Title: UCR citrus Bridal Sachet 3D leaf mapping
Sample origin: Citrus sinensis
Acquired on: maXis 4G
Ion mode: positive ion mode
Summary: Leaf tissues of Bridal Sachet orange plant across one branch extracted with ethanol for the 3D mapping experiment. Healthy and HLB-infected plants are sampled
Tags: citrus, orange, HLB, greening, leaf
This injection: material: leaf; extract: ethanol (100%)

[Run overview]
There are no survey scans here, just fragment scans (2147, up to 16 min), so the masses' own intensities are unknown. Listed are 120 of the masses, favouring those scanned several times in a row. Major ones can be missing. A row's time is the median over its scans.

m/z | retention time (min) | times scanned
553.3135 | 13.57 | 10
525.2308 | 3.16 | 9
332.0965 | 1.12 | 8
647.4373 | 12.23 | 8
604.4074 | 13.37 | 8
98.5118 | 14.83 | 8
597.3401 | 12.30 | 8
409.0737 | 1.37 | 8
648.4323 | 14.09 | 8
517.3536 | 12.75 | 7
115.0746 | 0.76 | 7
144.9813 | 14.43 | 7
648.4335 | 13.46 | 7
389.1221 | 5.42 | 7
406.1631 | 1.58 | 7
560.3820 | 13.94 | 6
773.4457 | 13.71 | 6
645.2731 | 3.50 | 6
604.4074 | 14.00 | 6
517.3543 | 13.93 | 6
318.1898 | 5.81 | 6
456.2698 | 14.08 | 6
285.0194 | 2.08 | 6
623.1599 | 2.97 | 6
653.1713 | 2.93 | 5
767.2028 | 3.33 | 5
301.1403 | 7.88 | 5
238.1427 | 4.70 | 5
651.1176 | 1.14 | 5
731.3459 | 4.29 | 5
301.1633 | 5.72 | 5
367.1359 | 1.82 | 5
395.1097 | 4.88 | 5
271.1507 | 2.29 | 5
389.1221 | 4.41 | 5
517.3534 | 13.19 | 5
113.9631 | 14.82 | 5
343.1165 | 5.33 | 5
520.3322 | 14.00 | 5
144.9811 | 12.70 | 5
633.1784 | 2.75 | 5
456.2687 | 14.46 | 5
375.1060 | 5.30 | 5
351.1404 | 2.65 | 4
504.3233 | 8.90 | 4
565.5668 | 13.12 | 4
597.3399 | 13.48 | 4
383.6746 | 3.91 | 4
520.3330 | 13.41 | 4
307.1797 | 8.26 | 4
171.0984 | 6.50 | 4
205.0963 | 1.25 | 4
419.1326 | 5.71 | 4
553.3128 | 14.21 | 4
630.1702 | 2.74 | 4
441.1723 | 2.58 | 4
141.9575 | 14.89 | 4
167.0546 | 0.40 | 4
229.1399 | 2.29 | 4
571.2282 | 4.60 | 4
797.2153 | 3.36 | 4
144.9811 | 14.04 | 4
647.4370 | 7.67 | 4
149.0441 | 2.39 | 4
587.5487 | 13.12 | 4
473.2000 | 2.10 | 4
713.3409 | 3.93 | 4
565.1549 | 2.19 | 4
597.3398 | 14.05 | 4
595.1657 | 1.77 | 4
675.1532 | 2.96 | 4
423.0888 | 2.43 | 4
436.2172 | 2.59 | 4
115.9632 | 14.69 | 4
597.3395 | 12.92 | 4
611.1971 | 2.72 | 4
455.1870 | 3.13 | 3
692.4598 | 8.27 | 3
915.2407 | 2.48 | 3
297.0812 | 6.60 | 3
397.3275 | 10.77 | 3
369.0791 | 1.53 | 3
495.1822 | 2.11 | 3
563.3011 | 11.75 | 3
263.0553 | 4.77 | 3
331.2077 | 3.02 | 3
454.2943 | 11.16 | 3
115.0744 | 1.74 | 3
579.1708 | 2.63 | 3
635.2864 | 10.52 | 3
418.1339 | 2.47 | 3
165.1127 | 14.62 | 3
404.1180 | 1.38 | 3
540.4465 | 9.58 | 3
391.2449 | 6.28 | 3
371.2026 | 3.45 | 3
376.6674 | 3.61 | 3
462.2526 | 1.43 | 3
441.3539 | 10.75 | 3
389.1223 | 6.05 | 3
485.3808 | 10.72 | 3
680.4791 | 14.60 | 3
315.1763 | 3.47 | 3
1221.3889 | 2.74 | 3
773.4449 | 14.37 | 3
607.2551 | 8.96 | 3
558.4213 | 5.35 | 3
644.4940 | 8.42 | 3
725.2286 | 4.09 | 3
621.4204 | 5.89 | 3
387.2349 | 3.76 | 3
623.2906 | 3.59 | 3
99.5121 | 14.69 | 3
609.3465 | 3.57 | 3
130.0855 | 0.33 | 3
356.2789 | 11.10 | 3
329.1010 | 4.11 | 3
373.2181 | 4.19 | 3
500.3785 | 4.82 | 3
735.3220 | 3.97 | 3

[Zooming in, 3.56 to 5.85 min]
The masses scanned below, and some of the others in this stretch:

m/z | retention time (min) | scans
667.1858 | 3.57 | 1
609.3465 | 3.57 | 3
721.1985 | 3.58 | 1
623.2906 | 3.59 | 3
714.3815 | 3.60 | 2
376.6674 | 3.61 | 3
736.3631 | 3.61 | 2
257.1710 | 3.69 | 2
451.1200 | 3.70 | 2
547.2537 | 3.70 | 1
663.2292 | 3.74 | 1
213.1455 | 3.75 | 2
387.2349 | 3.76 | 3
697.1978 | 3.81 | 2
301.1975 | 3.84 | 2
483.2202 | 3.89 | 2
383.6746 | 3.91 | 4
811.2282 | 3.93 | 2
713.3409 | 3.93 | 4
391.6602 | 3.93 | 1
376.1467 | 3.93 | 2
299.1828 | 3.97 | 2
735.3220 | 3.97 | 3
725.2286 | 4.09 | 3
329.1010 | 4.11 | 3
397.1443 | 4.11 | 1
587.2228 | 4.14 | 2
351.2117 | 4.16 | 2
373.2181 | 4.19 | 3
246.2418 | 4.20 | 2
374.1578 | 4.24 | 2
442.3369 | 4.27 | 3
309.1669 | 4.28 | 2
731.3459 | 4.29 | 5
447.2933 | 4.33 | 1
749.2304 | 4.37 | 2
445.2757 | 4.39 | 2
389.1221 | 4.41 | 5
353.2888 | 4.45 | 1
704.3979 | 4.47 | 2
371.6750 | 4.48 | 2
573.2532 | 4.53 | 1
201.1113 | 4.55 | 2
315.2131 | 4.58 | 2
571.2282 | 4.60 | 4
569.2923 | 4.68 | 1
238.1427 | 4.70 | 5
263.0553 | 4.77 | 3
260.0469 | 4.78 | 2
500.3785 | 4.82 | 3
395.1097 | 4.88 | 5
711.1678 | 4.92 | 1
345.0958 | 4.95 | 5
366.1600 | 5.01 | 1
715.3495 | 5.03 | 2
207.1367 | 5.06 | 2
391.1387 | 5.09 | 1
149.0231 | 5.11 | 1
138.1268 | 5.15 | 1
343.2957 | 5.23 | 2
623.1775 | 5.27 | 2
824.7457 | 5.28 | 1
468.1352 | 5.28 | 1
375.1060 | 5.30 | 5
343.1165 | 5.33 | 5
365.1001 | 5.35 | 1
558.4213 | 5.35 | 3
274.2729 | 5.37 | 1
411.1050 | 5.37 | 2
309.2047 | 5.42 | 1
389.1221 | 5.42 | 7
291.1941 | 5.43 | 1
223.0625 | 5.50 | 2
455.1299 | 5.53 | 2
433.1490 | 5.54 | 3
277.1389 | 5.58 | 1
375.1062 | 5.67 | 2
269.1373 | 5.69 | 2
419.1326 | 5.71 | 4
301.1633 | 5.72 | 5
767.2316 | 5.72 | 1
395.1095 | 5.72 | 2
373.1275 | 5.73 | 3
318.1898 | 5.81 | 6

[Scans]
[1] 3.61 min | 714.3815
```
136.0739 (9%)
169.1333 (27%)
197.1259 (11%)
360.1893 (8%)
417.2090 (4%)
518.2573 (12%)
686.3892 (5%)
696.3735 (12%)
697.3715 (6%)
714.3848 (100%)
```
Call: Likely formula C35H51N7O9 ([M+H]+, ion C35H52N7O9+). Class: Carboxylic acids and derivatives.
Ranked candidates for C35H51N7O9 [M+H]+:
CC(C)C1NC(=O)C2CCCN2C(=O)C(C(C)C)NC(=O)C2CCCN2C(=O)C(C(C)O)NC(=O)CNC(=O)C(Cc2ccc(O)cc2)NC1=O (in silico): 0.21
other: 0.79
Assigned peaks:
169.1333 C9H17N2O+
686.3892 C34H52N7O8+ loss of CO
696.3735 C35H50N7O8+ loss of H2O
714.3848 precursor

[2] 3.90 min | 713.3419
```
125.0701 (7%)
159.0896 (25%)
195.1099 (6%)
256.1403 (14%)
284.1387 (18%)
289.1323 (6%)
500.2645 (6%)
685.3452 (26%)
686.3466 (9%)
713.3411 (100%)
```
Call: Likely formula C37H44N8O7 ([M+H]+, ion C37H45N8O7+). Class: Carboxylic acids and derivatives.
Ranked candidates for C37H44N8O7 [M+H]+:
CC1NC(=O)CNC(=O)CNC(=O)C(Cc2ccccc2)NC(=O)C(Cc2c[nH]c3ccccc23)NC(=O)C2CCCN2C(=O)C2CCCN2C1=O (in silico): 0.21
other: 0.79
Assigned peaks:
125.0701 C6H9N2O+
159.0896 C10H11N2+
284.1387 C16H18N3O2+
289.1323 C19H17N2O+
685.3452 C36H45N8O6+ loss of CO
713.3411 precursor

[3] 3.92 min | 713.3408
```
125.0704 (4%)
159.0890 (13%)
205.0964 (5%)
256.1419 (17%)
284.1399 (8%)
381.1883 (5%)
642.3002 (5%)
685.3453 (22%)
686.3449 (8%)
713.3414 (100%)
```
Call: Likely formula C37H44N8O7 ([M+H]+, ion C37H45N8O7+). Class: Carboxylic acids and derivatives.
Ranked candidates for C37H44N8O7 [M+H]+:
CC1NC(=O)CNC(=O)CNC(=O)C(Cc2ccccc2)NC(=O)C(Cc2c[nH]c3ccccc23)NC(=O)C2CCCN2C(=O)C2CCCN2C1=O (in silico): 0.21
other: 0.79
Assigned peaks:
125.0704 C6H9N2O+
205.0964 C11H13N2O2+
642.3002 C34H40N7O6+ loss of C3H5NO
685.3453 C36H45N8O6+ loss of CO
713.3414 precursor

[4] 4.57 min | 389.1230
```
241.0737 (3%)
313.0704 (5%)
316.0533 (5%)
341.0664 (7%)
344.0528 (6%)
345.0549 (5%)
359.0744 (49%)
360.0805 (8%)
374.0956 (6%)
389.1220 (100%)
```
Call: Likely formula C20H20O8 ([M+H]+, ion C20H21O8+). Class: Flavonoids.
Assigned peaks:
313.0704 C17H13O6+ loss of C3H8O2
341.0664 C18H13O7+
359.0744 C18H15O8+ loss of C2H6
389.1220 precursor

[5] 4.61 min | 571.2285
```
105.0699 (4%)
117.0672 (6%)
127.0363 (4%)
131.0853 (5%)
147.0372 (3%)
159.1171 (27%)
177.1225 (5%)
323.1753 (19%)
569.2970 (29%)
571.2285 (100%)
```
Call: Fragments with one fitting formula: 159.1171 C12H15+, 131.0853 C10H11+, 105.0699 C8H9+.

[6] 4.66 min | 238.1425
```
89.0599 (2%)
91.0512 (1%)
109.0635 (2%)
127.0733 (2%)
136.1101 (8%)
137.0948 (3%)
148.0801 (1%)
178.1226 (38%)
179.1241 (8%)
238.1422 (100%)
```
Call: Likely formula C13H19NO3 ([M+H]+, ion C13H20NO3+).
Assigned peaks:
109.0635 C7H9O+
136.1101 C9H14N+
137.0948 C9H13O+
178.1226 C11H16NO+ loss of C2H4O2
238.1422 precursor

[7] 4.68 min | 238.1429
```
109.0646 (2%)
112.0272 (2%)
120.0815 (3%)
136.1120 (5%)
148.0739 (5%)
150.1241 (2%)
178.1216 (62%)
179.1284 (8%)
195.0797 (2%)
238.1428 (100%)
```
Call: Likely formula C13H19NO3 ([M+H]+, ion C13H20NO3+).
Assigned peaks:
120.0815 C8H10N+
136.1120 C9H14N+
148.0739 C9H10NO+ loss of C4H10O2
178.1216 C11H16NO+ loss of C2H4O2
238.1428 precursor

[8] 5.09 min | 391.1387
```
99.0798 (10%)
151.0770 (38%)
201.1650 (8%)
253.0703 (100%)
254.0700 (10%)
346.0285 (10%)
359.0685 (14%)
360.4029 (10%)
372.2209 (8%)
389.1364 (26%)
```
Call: Tentative composition C20H23O8+. A better scan would help confirm this.
Assigned peaks:
99.0798 C6H11O+
253.0703 C12H13O6+

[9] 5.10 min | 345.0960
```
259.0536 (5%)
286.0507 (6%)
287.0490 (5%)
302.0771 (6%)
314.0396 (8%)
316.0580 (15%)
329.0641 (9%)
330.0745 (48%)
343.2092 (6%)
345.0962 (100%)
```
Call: Likely formula C18H16O7 ([M+H]+, ion C18H17O7+). Class: Flavonoids.
Assigned peaks:
329.0641 C17H13O7+ loss of CH4
345.0962 precursor

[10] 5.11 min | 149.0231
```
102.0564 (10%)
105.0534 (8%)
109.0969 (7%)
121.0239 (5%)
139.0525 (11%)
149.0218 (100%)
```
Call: Tentative composition C8H5O3+.

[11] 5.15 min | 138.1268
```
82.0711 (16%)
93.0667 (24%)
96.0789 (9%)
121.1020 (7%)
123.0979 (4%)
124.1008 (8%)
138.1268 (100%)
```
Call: Tentative composition C9H16N+.

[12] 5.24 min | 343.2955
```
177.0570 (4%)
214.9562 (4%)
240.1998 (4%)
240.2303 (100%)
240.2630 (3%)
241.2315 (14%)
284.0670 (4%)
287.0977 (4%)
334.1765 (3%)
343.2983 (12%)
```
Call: Tentative composition C19H39N2O3+. Class: Carboxylic acids and derivatives.
Assigned peaks:
240.2303 C15H30NO+
343.2983 precursor

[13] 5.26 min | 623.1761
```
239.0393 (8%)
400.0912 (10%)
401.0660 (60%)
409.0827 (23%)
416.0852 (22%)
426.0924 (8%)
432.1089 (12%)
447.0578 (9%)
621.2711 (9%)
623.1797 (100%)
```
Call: Candidate ion formulas, none certain: C24H35N2O15S+ 0.08.

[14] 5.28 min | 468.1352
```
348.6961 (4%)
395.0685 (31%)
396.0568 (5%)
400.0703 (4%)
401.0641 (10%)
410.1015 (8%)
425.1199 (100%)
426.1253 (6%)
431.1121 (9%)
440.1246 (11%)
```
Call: Unknown.

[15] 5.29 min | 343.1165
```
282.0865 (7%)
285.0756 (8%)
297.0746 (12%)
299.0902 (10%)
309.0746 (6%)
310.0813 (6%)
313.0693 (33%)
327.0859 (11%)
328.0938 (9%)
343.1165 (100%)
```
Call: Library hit: Scutellarein tetramethyl ether; C19H18O6; [M+H]+; COc1ccc(-c2cc(=O)c3c(OC)c(OC)c(OC)cc3o2)cc1. (Flavonoids).
Assigned peaks:
285.0756 C16H13O5+ loss of C3H6O
297.0746 C17H13O5+ loss of C2H6O
299.0902 C17H15O5+ loss of C2H4O
309.0746 C18H13O5+
313.0693 C17H13O6+ loss of C2H6
327.0859 C18H15O6+ loss of CH4
343.1165 precursor

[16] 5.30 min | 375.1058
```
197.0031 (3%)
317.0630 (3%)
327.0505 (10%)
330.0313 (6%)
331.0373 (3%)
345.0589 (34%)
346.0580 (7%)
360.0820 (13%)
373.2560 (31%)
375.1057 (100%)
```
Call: Ion formula C19H19O8+; adduct and structure open. A better scan would help confirm this.
Assigned peaks:
317.0630 C16H13O7+ loss of C3H6O
327.0505 C17H11O7+
345.0589 C17H13O8+ loss of C2H6
375.1057 precursor

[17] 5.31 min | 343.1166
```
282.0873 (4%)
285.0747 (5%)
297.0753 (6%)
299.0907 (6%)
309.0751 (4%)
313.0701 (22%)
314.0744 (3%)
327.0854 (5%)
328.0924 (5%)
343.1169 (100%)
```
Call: [M+H]+, C19H18O6, COc1ccc(-c2cc(=O)c3c(OC)c(OC)c(OC)cc3o2)cc1, Scutellarein tetramethyl ether [level 2] No standard was run, so an isomer is possible. Compound class: Phenylpropanoids and polyketides / Flavonoids.
Assigned peaks:
285.0747 C16H13O5+ loss of C3H6O
297.0753 C17H13O5+ loss of C2H6O
299.0907 C17H15O5+ loss of C2H4O
309.0751 C18H13O5+
313.0701 C17H13O6+ loss of C2H6
327.0854 C18H15O6+ loss of CH4
343.1169 precursor

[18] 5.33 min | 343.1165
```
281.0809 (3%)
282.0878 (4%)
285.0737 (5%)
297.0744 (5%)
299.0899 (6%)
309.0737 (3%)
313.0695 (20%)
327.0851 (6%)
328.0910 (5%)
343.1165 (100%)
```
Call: C19H18O6, seen as [M+H]+. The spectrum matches Scutellarein tetramethyl ether, COc1cc2oc(-c3ccc(OC)cc3)cc(=O)c2c(OC)c1OC (MSI level 2). Belongs to Flavonoids.
Assigned peaks:
281.0809 C17H13O4+ loss of C2H6O2
285.0737 C16H13O5+ loss of C3H6O
297.0744 C17H13O5+ loss of C2H6O
299.0899 C17H15O5+ loss of C2H4O
309.0737 C18H13O5+
313.0695 C17H13O6+ loss of C2H6
327.0851 C18H15O6+ loss of CH4
343.1165 precursor

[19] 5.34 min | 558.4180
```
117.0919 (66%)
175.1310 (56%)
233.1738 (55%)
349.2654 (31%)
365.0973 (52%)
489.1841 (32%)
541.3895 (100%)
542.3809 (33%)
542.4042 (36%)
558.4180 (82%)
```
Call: Ion formula C27H60NO10+; adduct and structure open. A better scan would help confirm this.

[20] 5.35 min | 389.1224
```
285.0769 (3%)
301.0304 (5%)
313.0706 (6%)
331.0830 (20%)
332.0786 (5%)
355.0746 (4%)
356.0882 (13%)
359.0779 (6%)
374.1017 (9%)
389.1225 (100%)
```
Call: Artemetin, COc1ccc(-c2oc3cc(OC)c(OC)c(O)c3c(=O)c2OC)cc1OC or a close isomer (C20H20O8, [M+H]+). Class: Flavonoids.
Ranked candidates for C20H20O8 [M+H]+:
Artemetin, COc1ccc(-c2oc3cc(OC)c(OC)c(O)c3c(=O)c2OC)cc1OC: 0.21
other: 0.79
Assigned peaks:
285.0769 C16H13O5+
301.0304 C15H9O7+ loss of C5H12O
313.0706 C17H13O6+ loss of C3H8O2
331.0830 C17H15O7+ loss of C3H6O
359.0779 C18H15O8+ loss of C2H6
389.1225 precursor

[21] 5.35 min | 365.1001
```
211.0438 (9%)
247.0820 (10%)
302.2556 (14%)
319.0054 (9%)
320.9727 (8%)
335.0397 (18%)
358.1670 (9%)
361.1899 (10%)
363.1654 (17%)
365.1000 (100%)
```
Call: Appears at about the same time as scan 15, and the two masses fit one molecule, C19H18O6, as [M+H]+ there and [M+Na]+ here. That would make the ion C19H18NaO6+.

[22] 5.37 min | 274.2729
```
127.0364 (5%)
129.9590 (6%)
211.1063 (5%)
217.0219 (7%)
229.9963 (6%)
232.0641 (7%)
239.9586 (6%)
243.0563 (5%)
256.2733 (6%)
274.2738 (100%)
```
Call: Tentative composition C16H36NO2+. A better scan would help confirm this.

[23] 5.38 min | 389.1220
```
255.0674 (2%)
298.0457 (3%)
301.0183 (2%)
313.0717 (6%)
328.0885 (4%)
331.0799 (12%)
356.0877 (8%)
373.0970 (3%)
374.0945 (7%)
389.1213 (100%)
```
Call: Tentatively Artemetin, COc1ccc(-c2oc3cc(OC)c(OC)c(O)c3c(=O)c2OC)cc1OC or a related isomer (C20H20O8, [M+H]+). Class: Flavonoids.
Ranked candidates for C20H20O8 [M+H]+:
Artemetin, COc1ccc(-c2oc3cc(OC)c(OC)c(O)c3c(=O)c2OC)cc1OC: 0.13
COc1cc(OC)cc(-c2oc3cc(OC)c(O)c(OC)c3c(=O)c2OC)c1: 0.10
COc1ccc(-c2oc3c(OC)c(OC)cc(OC)c3c(=O)c2O)cc1OC: 0.04
COc1cc(OC)cc(-c2oc3cc(OC)c(OC)c(O)c3c(=O)c2OC)c1 (in silico): 0.04
other: 0.69
Assigned peaks:
313.0717 C17H13O6+ loss of C3H8O2
331.0799 C17H15O7+ loss of C3H6O
389.1213 precursor

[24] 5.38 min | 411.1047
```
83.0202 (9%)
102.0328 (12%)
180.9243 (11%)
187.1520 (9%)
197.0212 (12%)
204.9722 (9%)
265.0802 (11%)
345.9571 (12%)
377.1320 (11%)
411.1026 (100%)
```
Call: Elutes with scan 20, and together they fit one molecule, C20H20O8, as [M+H]+ there and [M+Na]+ here. That would make the ion C20H20NaO8+.

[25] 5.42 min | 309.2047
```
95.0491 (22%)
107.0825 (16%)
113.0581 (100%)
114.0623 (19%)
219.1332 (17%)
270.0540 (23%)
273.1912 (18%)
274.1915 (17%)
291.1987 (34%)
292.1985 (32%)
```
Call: Tentative composition C18H29O4+. A better scan would help confirm this. Much of the strong signal is not assigned to this ion.

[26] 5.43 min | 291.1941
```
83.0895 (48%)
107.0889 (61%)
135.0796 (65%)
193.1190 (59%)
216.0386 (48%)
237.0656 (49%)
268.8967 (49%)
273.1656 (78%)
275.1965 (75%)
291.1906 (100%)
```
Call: Tentative composition C18H27O3+. A better scan would help confirm this. Much of the strong signal is not assigned to this ion.

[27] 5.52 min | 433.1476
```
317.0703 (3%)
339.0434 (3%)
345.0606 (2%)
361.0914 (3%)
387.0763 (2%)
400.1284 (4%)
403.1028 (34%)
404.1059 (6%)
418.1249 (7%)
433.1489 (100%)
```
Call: Likely formula C22H24O9 ([M+H]+, ion C22H25O9+). Class: Flavonoids.
Assigned peaks:
345.0606 C17H13O8+ loss of C5H12O
361.0914 C18H17O8+ loss of C4H8O
403.1028 C20H19O9+ loss of C2H6
433.1489 precursor

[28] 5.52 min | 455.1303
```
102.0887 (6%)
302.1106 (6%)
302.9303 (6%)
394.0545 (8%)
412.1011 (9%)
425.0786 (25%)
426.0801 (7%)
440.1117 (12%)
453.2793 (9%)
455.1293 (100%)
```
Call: Elutes with scan 27, and the two masses fit one molecule, C22H24O9, as [M+H]+ there and [M+Na]+ here. The ion is then C22H24NaO9+.

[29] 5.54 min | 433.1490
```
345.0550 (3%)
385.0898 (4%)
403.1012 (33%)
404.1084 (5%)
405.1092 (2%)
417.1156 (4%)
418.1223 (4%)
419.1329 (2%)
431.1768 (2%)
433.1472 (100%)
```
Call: Likely formula C22H24O9 ([M+H]+, ion C22H25O9+). Class: Flavonoids.
Ranked candidates for C22H24O9 [M+H]+:
Agecorynin C, COc1cc(OC)c(-c2cc(=O)c3c(OC)c(OC)c(OC)c(OC)c3o2)cc1OC: 0.21
Agehoustin B, COc1cc(-c2cc(=O)c3c(OC)c(OC)c(OC)cc3o2)c(OC)c(OC)c1OC: 0.03
other: 0.76
Assigned peaks:
385.0898 C20H17O8+
403.1012 C20H19O9+ loss of C2H6
417.1156 C21H21O9+ loss of CH4
419.1329 C21H23O9+ loss of CH2
433.1472 precursor

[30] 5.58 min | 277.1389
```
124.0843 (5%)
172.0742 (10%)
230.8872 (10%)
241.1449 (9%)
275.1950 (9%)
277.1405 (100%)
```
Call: Tentative composition C14H22NaO4+. Another ion of the same compound would help confirm this.

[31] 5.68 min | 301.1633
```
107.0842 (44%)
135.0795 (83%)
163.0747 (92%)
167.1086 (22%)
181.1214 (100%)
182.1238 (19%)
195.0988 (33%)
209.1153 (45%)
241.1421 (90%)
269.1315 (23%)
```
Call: Likely formula C15H24O6 ([M+H]+, ion C15H25O6+).
Assigned peaks:
107.0842 C8H11+
135.0795 C9H11O+
163.0747 C10H11O2+
181.1214 C11H17O2+
209.1153 C12H17O3+ loss of C3H8O3
241.1421 C13H21O4+ loss of C2H4O2

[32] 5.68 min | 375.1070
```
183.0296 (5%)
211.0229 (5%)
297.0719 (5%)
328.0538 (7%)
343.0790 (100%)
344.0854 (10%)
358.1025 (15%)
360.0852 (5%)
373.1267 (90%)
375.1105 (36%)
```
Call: Likely formula C19H18O8 ([M+H]+, ion C19H19O8+). Class: Flavonoids.
Assigned peaks:
183.0296 C8H7O5+
211.0229 C9H7O6+
297.0719 C17H13O5+ loss of C2H6O3
343.0790 C18H15O7+ loss of CH4O
375.1105 precursor

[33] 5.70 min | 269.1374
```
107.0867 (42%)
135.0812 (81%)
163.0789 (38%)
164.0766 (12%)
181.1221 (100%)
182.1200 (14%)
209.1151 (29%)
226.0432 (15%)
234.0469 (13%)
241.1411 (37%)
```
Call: Likely formula C14H20O5 ([M+H]+, ion C14H21O5+). A better scan would help confirm this.
Assigned peaks:
135.0812 C9H11O+
181.1221 C11H17O2+ loss of C3H4O3
209.1151 C12H17O3+ loss of C2H4O2
241.1411 C13H21O4+ loss of CO

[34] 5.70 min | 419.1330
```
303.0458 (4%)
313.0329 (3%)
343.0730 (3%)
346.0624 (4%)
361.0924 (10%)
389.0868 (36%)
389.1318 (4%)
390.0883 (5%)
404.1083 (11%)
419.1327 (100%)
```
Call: Likely formula C21H22O9 ([M+H]+, ion C21H23O9+). Class: Flavonoids.
Assigned peaks:
361.0924 C18H17O8+ loss of C3H6O
389.0868 C19H17O9+ loss of C2H6
419.1327 precursor

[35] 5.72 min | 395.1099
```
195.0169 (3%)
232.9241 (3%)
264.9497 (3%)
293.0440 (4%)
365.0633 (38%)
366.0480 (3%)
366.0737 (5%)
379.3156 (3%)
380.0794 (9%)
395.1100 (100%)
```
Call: Likely formula C20H20O7 ([M+Na]+, ion C20H20NaO7+).
Assigned peaks:
293.0440 C17H9O5+
365.0633 C18H14NaO7+ loss of C2H6
395.1100 precursor

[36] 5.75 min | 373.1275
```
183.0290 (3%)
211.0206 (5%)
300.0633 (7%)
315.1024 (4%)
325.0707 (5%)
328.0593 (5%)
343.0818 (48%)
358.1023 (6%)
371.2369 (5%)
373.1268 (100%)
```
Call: Elutes with scan 35, and the two masses fit one molecule, C20H20O7, as [M+Na]+ there and [M+H]+ here. The ion is then C20H21O7+.
Ranked candidates for C20H20O7 [M+H]+:
Tangeritin, COc1ccc(-c2cc(=O)c3c(OC)c(OC)c(OC)c(OC)c3o2)cc1: 0.26
Auranetin, COc1ccc(-c2oc3c(OC)c(OC)c(OC)cc3c(=O)c2OC)cc1: 0.04
other: 0.70
Assigned peaks:
183.0290 C8H7O5+
325.0707 C18H13O6+
343.0818 C18H15O7+ loss of C2H6
373.1268 precursor

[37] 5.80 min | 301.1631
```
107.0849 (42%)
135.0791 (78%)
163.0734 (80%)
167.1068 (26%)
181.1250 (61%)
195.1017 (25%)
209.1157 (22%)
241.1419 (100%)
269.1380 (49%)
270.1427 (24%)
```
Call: Likely formula C15H24O6 ([M+H]+, ion C15H25O6+).
Assigned peaks:
107.0849 C8H11+
135.0791 C9H11O+
163.0734 C10H11O2+
167.1068 C10H15O2+
195.1017 C11H15O3+
209.1157 C12H17O3+ loss of C3H8O3
241.1419 C13H21O4+ loss of C2H4O2
269.1380 C14H21O5+ loss of CH4O

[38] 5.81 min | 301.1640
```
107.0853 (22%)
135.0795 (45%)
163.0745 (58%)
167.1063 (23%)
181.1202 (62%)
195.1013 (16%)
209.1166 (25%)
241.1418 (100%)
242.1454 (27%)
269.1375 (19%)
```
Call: Likely formula C15H24O6 ([M+H]+, ion C15H25O6+).
Assigned peaks:
107.0853 C8H11+
135.0795 C9H11O+
163.0745 C10H11O2+
167.1063 C10H15O2+
181.1202 C11H17O2+
195.1013 C11H15O3+
209.1166 C12H17O3+ loss of C3H8O3
241.1418 C13H21O4+ loss of C2H4O2
269.1375 C14H21O5+ loss of CH4O

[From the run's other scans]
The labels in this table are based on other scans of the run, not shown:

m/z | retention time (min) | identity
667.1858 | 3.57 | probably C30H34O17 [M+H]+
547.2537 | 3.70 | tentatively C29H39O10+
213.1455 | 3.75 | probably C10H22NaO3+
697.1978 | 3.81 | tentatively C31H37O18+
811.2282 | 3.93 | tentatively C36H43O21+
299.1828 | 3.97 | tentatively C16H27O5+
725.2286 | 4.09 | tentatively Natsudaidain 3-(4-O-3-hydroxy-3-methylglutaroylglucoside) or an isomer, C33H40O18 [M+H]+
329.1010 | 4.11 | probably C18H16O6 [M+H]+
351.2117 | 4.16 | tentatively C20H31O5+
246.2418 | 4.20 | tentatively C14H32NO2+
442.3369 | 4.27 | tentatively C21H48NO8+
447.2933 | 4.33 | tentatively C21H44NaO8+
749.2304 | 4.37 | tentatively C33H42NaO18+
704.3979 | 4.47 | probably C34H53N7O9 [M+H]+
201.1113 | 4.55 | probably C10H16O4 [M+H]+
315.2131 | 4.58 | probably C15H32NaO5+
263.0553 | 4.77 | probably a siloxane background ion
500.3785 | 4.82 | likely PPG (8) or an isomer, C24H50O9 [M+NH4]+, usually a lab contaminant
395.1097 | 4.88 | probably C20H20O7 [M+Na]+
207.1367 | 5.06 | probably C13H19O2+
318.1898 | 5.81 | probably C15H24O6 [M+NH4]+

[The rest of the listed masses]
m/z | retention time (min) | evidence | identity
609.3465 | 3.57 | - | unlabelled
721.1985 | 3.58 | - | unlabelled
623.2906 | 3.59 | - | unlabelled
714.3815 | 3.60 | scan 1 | probably C35H51N7O9 [M+H]+
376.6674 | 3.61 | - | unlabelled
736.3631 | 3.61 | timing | probably [M+Na]+ of the molecule that gives 714.3815 (C35H51N7O9)
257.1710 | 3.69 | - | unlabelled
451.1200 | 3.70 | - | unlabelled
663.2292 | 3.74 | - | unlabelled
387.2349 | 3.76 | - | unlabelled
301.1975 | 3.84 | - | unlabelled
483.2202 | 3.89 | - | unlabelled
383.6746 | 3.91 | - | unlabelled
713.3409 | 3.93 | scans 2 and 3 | probably C37H44N8O7 [M+H]+
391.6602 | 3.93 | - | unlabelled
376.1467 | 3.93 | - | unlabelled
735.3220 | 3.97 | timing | probably [M+Na]+ of the molecule that gives 713.3409 (C37H44N8O7)
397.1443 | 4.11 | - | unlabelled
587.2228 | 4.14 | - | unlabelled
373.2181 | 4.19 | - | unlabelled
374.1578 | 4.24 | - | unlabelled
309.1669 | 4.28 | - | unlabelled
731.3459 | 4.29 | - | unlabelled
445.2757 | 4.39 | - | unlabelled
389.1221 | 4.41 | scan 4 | probably C20H20O8 [M+H]+
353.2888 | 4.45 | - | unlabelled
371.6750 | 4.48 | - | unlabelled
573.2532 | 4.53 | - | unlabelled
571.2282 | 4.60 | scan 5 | unlabelled
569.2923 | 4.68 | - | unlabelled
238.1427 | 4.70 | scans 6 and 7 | probably C13H19NO3 [M+H]+
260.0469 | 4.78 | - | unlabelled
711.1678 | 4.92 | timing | probably [2M+Na]+ of the molecule that gives 345.0958 (C18H16O7)
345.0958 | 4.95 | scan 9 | probably C18H16O7 [M+H]+
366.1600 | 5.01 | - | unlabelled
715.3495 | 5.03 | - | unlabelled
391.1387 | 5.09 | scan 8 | tentatively C20H23O8+
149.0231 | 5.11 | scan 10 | tentatively C8H5O3+
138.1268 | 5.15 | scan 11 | tentatively C9H16N+
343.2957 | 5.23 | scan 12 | tentatively C19H39N2O3+
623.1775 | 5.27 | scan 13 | unlabelled
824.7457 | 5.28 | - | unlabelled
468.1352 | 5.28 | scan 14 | unlabelled
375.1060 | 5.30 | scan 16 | probably C19H19O8+
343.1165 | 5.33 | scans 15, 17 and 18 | putatively Scutellarein tetramethyl ether, C19H18O6 [M+H]+
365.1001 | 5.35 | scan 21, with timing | probably [M+Na]+ of the molecule that gives 343.1165 (putatively Scutellarein tetramethyl ether)
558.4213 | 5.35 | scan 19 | probably C27H60NO10+
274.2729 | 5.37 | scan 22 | tentatively C16H36NO2+
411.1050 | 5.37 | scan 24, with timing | probably [M+Na]+ of the molecule that gives 389.1221 (Artemetin or an isomer)
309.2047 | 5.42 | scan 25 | tentatively C18H29O4+ (the spectrum may be mixed)
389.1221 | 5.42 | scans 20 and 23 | Artemetin or an isomer, C20H20O8 [M+H]+
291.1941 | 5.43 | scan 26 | tentatively C18H27O3+ (the spectrum may be mixed)
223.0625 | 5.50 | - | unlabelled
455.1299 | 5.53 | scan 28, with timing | probably [M+Na]+ of the molecule that gives 433.1490 (C22H24O9)
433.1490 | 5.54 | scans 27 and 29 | probably C22H24O9 [M+H]+
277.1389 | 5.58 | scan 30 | tentatively C14H22NaO4+
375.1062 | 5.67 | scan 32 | probably C19H18O8 [M+H]+
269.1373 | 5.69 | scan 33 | probably C14H20O5 [M+H]+
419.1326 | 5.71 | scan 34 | probably C21H22O9 [M+H]+
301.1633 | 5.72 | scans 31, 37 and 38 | probably C15H24O6 [M+H]+
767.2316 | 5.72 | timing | probably [2M+Na]+ of the molecule that gives 373.1275 (C20H20O7)
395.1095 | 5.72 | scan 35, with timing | probably [M+Na]+ of the molecule that gives 373.1275 (C20H20O7)
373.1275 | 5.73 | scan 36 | probably C20H20O7 [M+H]+

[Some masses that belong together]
- At 3.60 min, 2 masses probably come from one molecule, C35H51N7O9: 714.3815 [M+H]+ and 736.3631 [M+Na]+.
- At 3.93 min, 2 masses probably come from one molecule, C37H44N8O7: 713.3409 [M+H]+ and 735.3220 [M+Na]+.
- At 4.95 min, 2 masses probably come from one molecule, C18H16O7: 345.0958 [M+H]+ and 711.1678 [2M+Na]+.
- At 5.33 min, 2 masses probably come from one molecule, putatively Scutellarein tetramethyl ether (C19H18O6): 343.1165 [M+H]+ and 365.1001 [M+Na]+.
- At 5.42 min, 2 masses probably come from one molecule, Artemetin or an isomer (C20H20O8): 389.1221 [M+H]+ and 411.1050 [M+Na]+.
- At 5.54 min, 2 masses probably come from one molecule, C22H24O9: 433.1490 [M+H]+ and 455.1299 [M+Na]+.
- At 5.73 min, 3 masses probably come from one molecule, C20H20O7: 373.1275 [M+H]+, 395.1095 [M+Na]+ and 767.2316 [2M+Na]+.